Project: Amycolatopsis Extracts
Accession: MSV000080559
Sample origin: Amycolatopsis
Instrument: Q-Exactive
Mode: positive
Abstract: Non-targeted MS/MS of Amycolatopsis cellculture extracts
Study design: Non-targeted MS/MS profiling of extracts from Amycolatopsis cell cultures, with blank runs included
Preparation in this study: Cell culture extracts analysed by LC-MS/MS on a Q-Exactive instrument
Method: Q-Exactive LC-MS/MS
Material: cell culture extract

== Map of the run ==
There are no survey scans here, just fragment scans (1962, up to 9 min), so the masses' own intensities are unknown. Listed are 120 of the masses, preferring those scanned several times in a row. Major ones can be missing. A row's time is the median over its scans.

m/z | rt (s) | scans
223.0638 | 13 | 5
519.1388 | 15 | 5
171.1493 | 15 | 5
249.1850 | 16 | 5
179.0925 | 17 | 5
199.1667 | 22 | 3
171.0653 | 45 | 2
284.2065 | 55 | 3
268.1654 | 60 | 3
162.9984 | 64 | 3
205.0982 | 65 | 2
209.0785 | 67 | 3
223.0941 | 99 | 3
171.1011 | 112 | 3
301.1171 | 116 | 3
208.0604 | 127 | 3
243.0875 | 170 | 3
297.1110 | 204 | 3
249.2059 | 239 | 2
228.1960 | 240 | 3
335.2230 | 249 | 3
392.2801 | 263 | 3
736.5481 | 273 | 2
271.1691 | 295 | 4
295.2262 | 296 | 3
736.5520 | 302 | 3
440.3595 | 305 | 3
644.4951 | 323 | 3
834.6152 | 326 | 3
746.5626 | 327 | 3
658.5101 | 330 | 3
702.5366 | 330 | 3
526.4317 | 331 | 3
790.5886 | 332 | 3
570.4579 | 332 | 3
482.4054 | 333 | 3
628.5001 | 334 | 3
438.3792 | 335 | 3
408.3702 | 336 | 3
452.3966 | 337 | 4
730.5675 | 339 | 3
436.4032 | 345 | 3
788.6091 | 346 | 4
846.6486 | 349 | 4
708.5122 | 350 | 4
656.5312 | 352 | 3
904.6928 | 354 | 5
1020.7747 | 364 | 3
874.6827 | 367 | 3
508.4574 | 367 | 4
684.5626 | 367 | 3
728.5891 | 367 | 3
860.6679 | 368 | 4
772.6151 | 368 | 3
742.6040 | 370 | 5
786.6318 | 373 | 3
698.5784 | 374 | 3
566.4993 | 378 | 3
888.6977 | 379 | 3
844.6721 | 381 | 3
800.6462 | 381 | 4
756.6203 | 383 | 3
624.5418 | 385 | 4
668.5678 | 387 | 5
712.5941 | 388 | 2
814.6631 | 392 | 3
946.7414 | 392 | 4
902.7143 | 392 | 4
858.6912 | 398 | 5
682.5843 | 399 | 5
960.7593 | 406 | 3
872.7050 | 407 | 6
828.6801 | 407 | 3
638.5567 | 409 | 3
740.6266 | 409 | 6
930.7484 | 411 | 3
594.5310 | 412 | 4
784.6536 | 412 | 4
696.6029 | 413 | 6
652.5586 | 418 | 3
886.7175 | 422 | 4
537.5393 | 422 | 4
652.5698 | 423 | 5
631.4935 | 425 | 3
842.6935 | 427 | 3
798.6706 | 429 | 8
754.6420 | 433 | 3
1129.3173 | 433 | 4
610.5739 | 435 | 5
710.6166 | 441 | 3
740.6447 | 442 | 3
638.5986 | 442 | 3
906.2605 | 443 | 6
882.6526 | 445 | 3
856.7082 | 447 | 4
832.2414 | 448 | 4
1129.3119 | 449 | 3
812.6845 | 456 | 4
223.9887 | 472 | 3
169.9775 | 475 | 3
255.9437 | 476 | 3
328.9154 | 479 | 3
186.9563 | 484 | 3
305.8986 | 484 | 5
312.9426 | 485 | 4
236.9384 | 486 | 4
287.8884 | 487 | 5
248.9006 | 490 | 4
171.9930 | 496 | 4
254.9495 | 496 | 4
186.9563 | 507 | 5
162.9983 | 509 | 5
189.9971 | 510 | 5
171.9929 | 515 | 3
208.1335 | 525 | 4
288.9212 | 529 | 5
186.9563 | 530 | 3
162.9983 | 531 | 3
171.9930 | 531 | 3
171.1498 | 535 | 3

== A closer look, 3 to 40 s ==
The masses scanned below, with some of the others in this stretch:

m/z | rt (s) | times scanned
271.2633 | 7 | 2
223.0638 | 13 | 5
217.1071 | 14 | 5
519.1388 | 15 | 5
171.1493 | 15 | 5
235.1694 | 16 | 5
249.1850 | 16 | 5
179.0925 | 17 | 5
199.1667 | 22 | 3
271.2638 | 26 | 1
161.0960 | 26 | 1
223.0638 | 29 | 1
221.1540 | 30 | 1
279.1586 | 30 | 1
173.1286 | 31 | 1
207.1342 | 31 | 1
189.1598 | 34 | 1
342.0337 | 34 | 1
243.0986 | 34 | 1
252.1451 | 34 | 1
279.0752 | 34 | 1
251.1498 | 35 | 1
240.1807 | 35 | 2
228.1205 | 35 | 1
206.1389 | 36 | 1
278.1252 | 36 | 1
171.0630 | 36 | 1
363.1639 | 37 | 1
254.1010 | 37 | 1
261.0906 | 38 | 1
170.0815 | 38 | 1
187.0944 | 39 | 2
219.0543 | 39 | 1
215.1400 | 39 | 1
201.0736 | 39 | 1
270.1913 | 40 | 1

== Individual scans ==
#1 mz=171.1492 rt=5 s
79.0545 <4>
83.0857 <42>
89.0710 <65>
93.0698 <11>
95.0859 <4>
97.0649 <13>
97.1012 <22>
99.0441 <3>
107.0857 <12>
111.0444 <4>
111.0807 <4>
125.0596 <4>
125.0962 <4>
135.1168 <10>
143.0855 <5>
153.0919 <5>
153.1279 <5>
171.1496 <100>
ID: Ion C9H19N2O+, likely [M+H]+ of C9H18N2O; structure open.
Fragment ions:
171.1496 precursor
125.0962 C8H13O+ loss of CH6N2
111.0807 C7H11O+ loss of C2H8N2
107.0857 C8H11+
97.1012 C7H13+ loss of C2H6N2O
97.0649 C6H9O+ loss of C3H10N2
95.0859 C7H11+ loss of C2H8N2O
93.0698 C7H9+
89.0710 C3H9N2O+ loss of C6H10
83.0857 C6H11+ loss of C3H8N2O
79.0545 C6H7+

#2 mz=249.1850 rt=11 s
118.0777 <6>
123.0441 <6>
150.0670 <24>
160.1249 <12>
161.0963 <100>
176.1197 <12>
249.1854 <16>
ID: Ion C16H25O2+, likely [M+H]+ of C16H24O2; structure open.
Fragment ions:
249.1854 precursor
176.1197 C12H16O+•
161.0963 C11H13O+ loss of C5H12O
160.1249 C12H16+•
150.0670 C9H10O2+•
123.0441 C7H7O2+

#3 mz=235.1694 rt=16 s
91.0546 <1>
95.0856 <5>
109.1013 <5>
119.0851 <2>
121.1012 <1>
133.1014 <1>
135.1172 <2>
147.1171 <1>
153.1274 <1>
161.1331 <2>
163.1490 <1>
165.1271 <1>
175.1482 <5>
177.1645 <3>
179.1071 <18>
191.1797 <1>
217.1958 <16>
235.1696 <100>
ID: Ion C15H23O2+, likely [M+H]+ of C15H22O2; structure open.
Ranked candidates for C15H22O2 [M+H]+:
3,5-Ditert-butyl-4-hydroxybenzaldehyde, CC(C)(C)c1cc(C=O)cc(C(C)(C)C)c1O 47%
3,5-Di-tert-butylsalicylaldehyde, CC(C)(C)c1cc(C=O)c(O)c(C(C)(C)C)c1 7%
other 46%
Fragment ions:
235.1696 precursor
191.1797 C14H23+ loss of CO2
179.1071 C11H15O2+ loss of C4H8
177.1645 C13H21+ loss of C2H2O2
175.1482 C13H19+ loss of C2H4O2
165.1271 C11H17O+ loss of C4H6O
163.1490 C12H19+ loss of C3H4O2
161.1331 C12H17+ loss of C3H6O2
153.1274 C10H17O+ loss of C5H6O
147.1171 C11H15+ loss of C4H8O2
135.1172 C10H15+
133.1014 C10H13+
121.1012 C9H13+
119.0851 C9H11+
109.1013 C8H13+
95.0856 C7H11+
91.0546 C7H7+

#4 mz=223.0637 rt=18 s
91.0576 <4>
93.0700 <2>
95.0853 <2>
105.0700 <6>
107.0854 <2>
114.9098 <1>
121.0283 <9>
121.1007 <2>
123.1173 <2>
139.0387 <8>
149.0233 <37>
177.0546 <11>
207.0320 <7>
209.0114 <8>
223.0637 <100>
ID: Reads as calcium adduct ion (CaC10H15O3+).

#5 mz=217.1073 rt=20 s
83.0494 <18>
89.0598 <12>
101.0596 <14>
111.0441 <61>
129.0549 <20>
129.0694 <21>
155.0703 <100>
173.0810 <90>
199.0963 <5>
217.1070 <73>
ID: Tentatively Lactone G (AA-DEG), O=C1CCCCC(=O)OCCOCCO1 or a related isomer (C10H16O5, [M+H]+).
Ranked candidates for C10H16O5 [M+H]+:
Lactone G (AA-DEG), O=C1CCCCC(=O)OCCOCCO1 39%
other 61%
Fragment ions:
217.1070 precursor
199.0963 C10H15O4+ loss of H2O
173.0810 C8H13O4+ loss of C2H4O
155.0703 C8H11O3+ loss of C2H6O2
129.0549 C6H9O3+ loss of C4H8O2
111.0441 C6H7O2+
101.0596 C5H9O2+
89.0598 C4H9O2+
83.0494 C5H7O+

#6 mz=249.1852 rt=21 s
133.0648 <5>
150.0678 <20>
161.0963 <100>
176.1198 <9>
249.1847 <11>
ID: Ion C16H25O2+, likely [M+H]+ of C16H24O2; structure open.
Fragment ions:
249.1847 precursor
161.0963 C11H13O+ loss of C5H12O
150.0678 C9H10O2+•
133.0648 C9H9O+

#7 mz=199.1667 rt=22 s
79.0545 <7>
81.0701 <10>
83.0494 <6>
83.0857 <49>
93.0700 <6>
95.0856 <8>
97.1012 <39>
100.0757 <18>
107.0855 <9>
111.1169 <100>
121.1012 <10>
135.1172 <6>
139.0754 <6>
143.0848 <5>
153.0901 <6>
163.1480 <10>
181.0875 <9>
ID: Formula: undetermined. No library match.

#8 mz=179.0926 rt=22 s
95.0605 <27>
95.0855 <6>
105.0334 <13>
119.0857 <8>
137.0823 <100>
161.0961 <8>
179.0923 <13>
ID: Ion C8H11N4O+, likely [M+H]+ of C8H10N4O; structure open. This scan alone may not settle the call.
Fragment ions:
179.0923 precursor
137.0823 C6H9N4+ loss of C2H2O
95.0605 C5H7N2+ loss of C3H4N2O

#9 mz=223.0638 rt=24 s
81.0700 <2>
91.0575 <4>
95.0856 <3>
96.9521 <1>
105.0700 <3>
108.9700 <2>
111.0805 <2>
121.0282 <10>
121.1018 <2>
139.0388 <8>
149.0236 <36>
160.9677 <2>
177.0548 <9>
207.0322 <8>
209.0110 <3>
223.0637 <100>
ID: Reads as calcium adduct ion (CaC10H15O3+).

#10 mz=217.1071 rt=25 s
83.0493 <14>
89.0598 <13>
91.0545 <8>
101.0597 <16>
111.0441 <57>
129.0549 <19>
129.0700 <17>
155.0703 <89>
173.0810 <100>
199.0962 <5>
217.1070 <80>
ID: Tentatively Lactone G (AA-DEG), O=C1CCCCC(=O)OCCOCCO1 or a related isomer (C10H16O5, [M+H]+).
Ranked candidates for C10H16O5 [M+H]+:
Lactone G (AA-DEG), O=C1CCCCC(=O)OCCOCCO1 38%
other 62%
Fragment ions:
217.1070 precursor
199.0962 C10H15O4+ loss of H2O
173.0810 C8H13O4+ loss of C2H4O
155.0703 C8H11O3+ loss of C2H6O2
129.0549 C6H9O3+ loss of C4H8O2
111.0441 C6H7O2+
101.0597 C5H9O2+
91.0545 C7H7+
89.0598 C4H9O2+
83.0493 C5H7O+

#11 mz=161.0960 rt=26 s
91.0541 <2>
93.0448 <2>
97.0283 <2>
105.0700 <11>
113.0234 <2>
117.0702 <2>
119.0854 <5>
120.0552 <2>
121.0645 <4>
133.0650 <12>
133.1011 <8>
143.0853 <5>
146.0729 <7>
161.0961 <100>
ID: Composition C11H13O+; not identified further.
Fragment ions:
161.0961 precursor
146.0729 C10H10O+•
143.0853 C11H11+ loss of H2O
133.1011 C10H13+ loss of CO
133.0650 C9H9O+ loss of C2H4
121.0645 C8H9O+ loss of C3H4
119.0854 C9H11+ loss of C2H2O
117.0702 C9H9+ loss of C2H4O
105.0700 C8H9+ loss of C3H4O
91.0541 C7H7+ loss of C4H6O

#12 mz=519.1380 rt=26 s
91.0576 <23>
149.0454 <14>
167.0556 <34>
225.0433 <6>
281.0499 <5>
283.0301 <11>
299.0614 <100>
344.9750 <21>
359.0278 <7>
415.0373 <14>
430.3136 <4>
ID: Likely siloxane background ion.

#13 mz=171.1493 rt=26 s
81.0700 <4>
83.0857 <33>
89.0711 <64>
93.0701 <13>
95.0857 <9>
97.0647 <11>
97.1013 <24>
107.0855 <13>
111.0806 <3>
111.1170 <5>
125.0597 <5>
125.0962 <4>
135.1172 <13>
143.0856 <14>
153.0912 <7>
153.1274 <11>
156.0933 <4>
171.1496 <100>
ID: Ion C9H19N2O+, likely [M+H]+ of C9H18N2O; structure open.
Ranked candidates for C9H18N2O [M+H]+:
3-Cyclohexyl-1,1-dimethylurea, CN(C)C(=O)NC1CCCCC1 24%
1-Cyclohexyl-3-ethylurea, CCNC(=O)NC1CCCCC1 5%
other 71%
Fragment ions:
171.1496 precursor
125.0962 C8H13O+ loss of CH6N2
111.1170 C8H15+ loss of CH4N2O
111.0806 C7H11O+ loss of C2H8N2
107.0855 C8H11+
97.1013 C7H13+ loss of C2H6N2O
97.0647 C6H9O+ loss of C3H10N2
95.0857 C7H11+ loss of C2H8N2O
93.0701 C7H9+
89.0711 C3H9N2O+ loss of C6H10
83.0857 C6H11+ loss of C3H8N2O
81.0700 C6H9+ loss of C3H10N2O

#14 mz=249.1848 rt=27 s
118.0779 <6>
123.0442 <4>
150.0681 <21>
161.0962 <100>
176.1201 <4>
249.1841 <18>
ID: Ion C16H25O2+, likely [M+H]+ of C16H24O2; structure open.
Fragment ions:
249.1841 precursor
161.0962 C11H13O+ loss of C5H12O
150.0681 C9H10O2+•
123.0442 C7H7O2+

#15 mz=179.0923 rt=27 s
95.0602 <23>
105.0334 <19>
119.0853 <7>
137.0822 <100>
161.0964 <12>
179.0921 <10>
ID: Ion C8H11N4O+, likely [M+H]+ of C8H10N4O; structure open. This scan alone may not settle the call.
Fragment ions:
179.0921 precursor
137.0822 C6H9N4+ loss of C2H2O
95.0602 C5H7N2+ loss of C3H4N2O

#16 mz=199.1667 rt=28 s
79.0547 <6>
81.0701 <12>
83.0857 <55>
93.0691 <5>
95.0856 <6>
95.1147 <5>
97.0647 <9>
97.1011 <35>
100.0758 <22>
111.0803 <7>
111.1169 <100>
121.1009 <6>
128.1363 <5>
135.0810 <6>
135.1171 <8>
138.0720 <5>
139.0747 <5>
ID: Formula: undetermined. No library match.

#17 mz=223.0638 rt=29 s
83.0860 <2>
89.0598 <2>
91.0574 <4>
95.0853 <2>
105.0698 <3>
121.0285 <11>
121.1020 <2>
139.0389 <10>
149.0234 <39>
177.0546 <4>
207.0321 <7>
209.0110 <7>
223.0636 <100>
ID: Reads as calcium adduct ion (CaC10H15O3+).

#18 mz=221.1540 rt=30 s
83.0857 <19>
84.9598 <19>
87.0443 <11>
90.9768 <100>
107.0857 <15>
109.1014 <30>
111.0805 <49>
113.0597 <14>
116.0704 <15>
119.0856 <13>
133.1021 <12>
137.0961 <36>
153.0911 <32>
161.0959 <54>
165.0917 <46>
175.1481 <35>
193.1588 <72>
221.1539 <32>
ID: Ion C14H21O2+, likely [M+H]+ of C14H20O2; structure open.
Fragment ions:
221.1539 precursor
193.1588 C13H21O+ loss of CO
175.1481 C13H19+ loss of CH2O2
165.0917 C10H13O2+ loss of C4H8
161.0959 C11H13O+ loss of C3H8O
153.0911 C9H13O2+ loss of C5H8
137.0961 C9H13O+ loss of C5H8O
133.1021 C10H13+ loss of C4H8O2
119.0856 C9H11+
113.0597 C6H9O2+
111.0805 C7H11O+
109.1014 C8H13+
107.0857 C8H11+
87.0443 C4H7O2+
83.0857 C6H11+

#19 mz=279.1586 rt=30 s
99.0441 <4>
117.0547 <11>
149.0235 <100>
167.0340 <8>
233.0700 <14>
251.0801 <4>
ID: Ion C16H23O4+, likely [M+H]+ of C16H22O4; structure open. Likely class: Benzene and substituted derivatives.
Ranked candidates for C16H22O4 [M+H]+:
Diisobutyl phthalate, CC(C)COC(=O)c1ccccc1C(=O)OCC(C)C 13%
Octyl hydrogen phthalate, CCCCCCCCOC(=O)c1ccccc1C(=O)O 5%
Dibutyl phthalate, CCCCOC(=O)c1ccccc1C(=O)OCCCC 4%
2-Methyl butyl propyl phthalate, CCCOC(=O)c1ccccc1C(=O)OCC(C)CC 3%
other 75%
Fragment ions:
167.0340 C8H7O4+
149.0235 C8H5O3+
117.0547 C5H9O3+
99.0441 C5H7O2+

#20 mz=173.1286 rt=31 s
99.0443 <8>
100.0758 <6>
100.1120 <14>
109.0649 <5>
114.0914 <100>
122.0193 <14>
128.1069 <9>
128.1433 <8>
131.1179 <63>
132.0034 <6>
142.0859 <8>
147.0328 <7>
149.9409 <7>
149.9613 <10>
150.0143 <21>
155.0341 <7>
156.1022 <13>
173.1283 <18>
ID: Ion C8H17N2O2+, likely [M+H]+ of C8H16N2O2; structure open. This scan alone may not settle the call.
Ranked candidates for C8H16N2O2 [M+H]+:
N-(4-acetamidobutyl)acetamide, CC(=O)NCCCCNC(C)=O 13%
CCNC(=O)CCCNC(C)=O (in silico) 3%
other 84%
Fragment ions:
173.1283 precursor
156.1022 C8H14NO2+ loss of NH3
142.0859 C7H12NO2+ loss of CH5N
131.1179 C6H15N2O+ loss of C2H2O
128.1069 C7H14NO+ loss of CH3NO
114.0914 C6H12NO+ loss of C2H5NO
109.0649 C7H9O+
100.1120 C6H14N+ loss of C2H3NO2
100.0758 C5H10NO+ loss of C3H7NO
99.0443 C5H7O2+ loss of C3H10N2

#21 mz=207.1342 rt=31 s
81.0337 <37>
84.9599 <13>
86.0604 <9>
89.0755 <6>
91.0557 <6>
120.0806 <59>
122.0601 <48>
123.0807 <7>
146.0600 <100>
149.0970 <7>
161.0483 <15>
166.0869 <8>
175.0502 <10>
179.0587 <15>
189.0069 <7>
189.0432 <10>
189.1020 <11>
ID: Small ions: 86.0604 C4H8NO+. Formula: undetermined. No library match.

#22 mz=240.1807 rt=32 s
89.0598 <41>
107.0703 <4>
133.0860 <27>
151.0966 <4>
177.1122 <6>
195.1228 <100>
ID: Likely 3,6,9,12-Tetraoxatetradecan-1-ol, CCOCCOCCOCCOCCO (C10H22O5, [M+NH4]+). Likely class: Organooxygen compounds.
Ranked candidates for C10H22O5 [M+NH4]+:
3,6,9,12-Tetraoxatetradecan-1-ol, CCOCCOCCOCCOCCO 73%
other 27%
Fragment ions:
195.1228 C8H19O5+ loss of C2H7N
177.1122 C8H17O4+
151.0966 C6H15O4+ (piece *OCCOCCOCCO)
107.0703 C4H11O3+ (piece *OCCOCCO)
89.0598 C4H9O2+

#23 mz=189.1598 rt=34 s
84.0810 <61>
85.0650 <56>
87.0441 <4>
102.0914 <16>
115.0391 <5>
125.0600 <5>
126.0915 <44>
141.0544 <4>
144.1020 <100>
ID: Composition C9H21N2O2+; not identified further.
Ranked candidates for C9H17NO2 [M+NH4]+:
N-(4-oxopentyl)butanamide, CCCC(=O)NCCCC(C)=O 45%
other 55%
Fragment ions:
144.1020 C7H14NO2+ loss of C2H7N
126.0915 C7H12NO+
102.0914 C5H12NO+ loss of C4H9NO
87.0441 C4H7O2+
85.0650 C5H9O+
84.0810 C5H10N+

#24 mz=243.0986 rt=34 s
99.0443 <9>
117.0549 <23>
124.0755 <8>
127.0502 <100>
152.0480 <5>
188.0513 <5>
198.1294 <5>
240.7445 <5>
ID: Likely Thymidine, Cc1cn(C2CC(O)C(CO)O2)c(=O)[nH]c1=O (C10H14N2O5, [M+H]+). Likely class: Pyrimidine nucleosides.
Ranked candidates for C10H14N2O5 [M+H]+:
Thymidine, Cc1cn(C2CC(O)C(CO)O2)c(=O)[nH]c1=O 84%
CC=C1C(=O)NC(=O)N1C1CC(O)C(CO)O1 4%
other 12%
Fragment ions:
127.0502 C5H7N2O2+ (piece *n1cc(C)c(=O)[nH]c1=O)
124.0755 C7H10NO+
117.0549 C5H9O3+ (piece *C1CC(O)C(CO)O1)
99.0443 C5H7O2+

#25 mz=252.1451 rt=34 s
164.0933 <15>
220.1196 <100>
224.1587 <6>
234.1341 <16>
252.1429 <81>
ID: Precursor loses H2O to 234.1341, CH4O to 220.1196. Candidate ion formulas, none certain: C10H22NO6+ 0.58. Top candidate: [M+H]+ of C10H21NO6. Under C10H22NO6+: peaks explained: 234.1341 C10H20NO5+, 220.1196 C9H18NO5+. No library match.

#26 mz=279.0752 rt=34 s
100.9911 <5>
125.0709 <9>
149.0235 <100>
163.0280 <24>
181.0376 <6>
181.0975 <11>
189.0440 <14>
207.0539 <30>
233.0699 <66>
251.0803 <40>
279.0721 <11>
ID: Reads as calcium adduct ion (CaC9H19O7+).

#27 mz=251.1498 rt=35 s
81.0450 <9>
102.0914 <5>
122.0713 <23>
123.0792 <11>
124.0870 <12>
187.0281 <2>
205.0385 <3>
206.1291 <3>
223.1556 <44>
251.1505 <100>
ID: Ion C12H19N4O2+, likely [M+H]+ of C12H18N4O2; structure open. Likely class: Diazines.
Ranked candidates for C12H18N4O2 [M+H]+:
CC(=CCCO)N(C=O)Cc1cnc(C)nc1N 19%
CCC(=O)C(C)N(C=O)Cc1cnc(C)nc1N (in silico) 9%
other 72%
Fragment ions:
251.1505 precursor
223.1556 C11H19N4O+ loss of CO
206.1291 C11H16N3O+ loss of CH3NO
124.0870 C6H10N3+
123.0792 C6H9N3+•
122.0713 C6H8N3+
102.0914 C5H12NO+
81.0450 C4H5N2+

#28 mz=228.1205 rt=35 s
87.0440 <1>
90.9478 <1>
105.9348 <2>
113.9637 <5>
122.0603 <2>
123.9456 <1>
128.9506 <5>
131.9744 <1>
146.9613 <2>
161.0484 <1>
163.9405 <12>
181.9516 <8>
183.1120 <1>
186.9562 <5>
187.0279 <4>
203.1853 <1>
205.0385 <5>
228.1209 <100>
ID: Composition C9H19NNaO4+; not identified further. This ion alone may not settle the call.

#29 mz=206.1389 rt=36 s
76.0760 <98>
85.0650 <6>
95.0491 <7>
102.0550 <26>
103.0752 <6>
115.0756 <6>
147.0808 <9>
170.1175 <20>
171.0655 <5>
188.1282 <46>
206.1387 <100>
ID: Level 2: Dexpanthenol | C9H19NO4 | [M+H]+ | C(=O)(NCCCO)C(O)C(C)(C)CO. (Lipids and lipid-like molecules > Fatty Acyls).
Fragment ions:
206.1387 precursor
188.1282 C9H18NO3+ loss of H2O
170.1175 C9H16NO2+ loss of 2 H2O
103.0752 C5H11O2+ (piece *C(O)C(C)(C)CO)
102.0550 C4H8NO2+ (piece *C(=O)NCCCO)
95.0491 C6H7O+
85.0650 C5H9O+
76.0760 C3H10NO+

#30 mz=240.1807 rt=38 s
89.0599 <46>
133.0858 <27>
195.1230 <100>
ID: Likely 3,6,9,12-Tetraoxatetradecan-1-ol, CCOCCOCCOCCOCCO (C10H22O5, [M+NH4]+). Likely class: Organooxygen compounds.
Ranked candidates for C10H22O5 [M+NH4]+:
3,6,9,12-Tetraoxatetradecan-1-ol, CCOCCOCCOCCOCCO 72%
other 28%
Fragment ions:
195.1230 C8H19O5+ loss of C2H7N
89.0599 C4H9O2+

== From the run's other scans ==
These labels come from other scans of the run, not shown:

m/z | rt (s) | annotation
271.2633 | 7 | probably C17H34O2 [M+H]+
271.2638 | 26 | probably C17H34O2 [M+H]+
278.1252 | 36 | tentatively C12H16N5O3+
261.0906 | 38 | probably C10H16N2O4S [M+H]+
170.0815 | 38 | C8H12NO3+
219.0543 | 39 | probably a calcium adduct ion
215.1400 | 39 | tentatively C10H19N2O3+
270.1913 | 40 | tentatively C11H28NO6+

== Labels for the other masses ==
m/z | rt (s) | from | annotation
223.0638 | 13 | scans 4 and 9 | probably a calcium adduct ion
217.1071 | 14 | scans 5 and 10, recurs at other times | tentatively Lactone G (AA-DEG) or an isomer, C10H16O5 [M+H]+, usually a lab contaminant (perhaps background, or a peak's tail)
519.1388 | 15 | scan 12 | probably a siloxane background ion
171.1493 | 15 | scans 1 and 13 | probably C9H18N2O [M+H]+
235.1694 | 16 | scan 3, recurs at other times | probably C15H22O2 [M+H]+ (perhaps background, or a peak's tail)
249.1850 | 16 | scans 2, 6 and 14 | probably C16H24O2 [M+H]+
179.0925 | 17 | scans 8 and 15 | probably C8H10N4O [M+H]+
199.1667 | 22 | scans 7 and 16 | unknown
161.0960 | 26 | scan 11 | C11H13O+
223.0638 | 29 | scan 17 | probably a calcium adduct ion
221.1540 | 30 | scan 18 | probably C14H20O2 [M+H]+
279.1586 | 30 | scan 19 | probably C16H22O4 [M+H]+
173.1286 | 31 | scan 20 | probably C8H16N2O2 [M+H]+
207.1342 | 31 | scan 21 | unknown
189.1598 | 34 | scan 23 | C9H21N2O2+
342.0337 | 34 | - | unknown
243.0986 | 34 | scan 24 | likely Thymidine, C10H14N2O5 [M+H]+
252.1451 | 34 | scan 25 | unknown
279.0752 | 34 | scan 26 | probably a calcium adduct ion
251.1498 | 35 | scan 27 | probably C12H18N4O2 [M+H]+
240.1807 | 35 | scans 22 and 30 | likely 3,6,9,12-Tetraoxatetradecan-1-ol, C10H22O5 [M+NH4]+, usually a lab contaminant
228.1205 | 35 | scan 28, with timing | probably [M+Na]+ of the molecule that gives 206.1389 (putatively Dexpanthenol)
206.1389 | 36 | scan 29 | putatively Dexpanthenol, C9H19NO4 [M+H]+
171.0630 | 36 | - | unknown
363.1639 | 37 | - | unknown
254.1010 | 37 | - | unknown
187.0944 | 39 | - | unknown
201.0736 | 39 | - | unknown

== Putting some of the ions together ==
- At 36 s, 2 masses probably come from one molecule, putatively Dexpanthenol (C9H19NO4): 206.1389 [M+H]+ and 228.1205 [M+Na]+.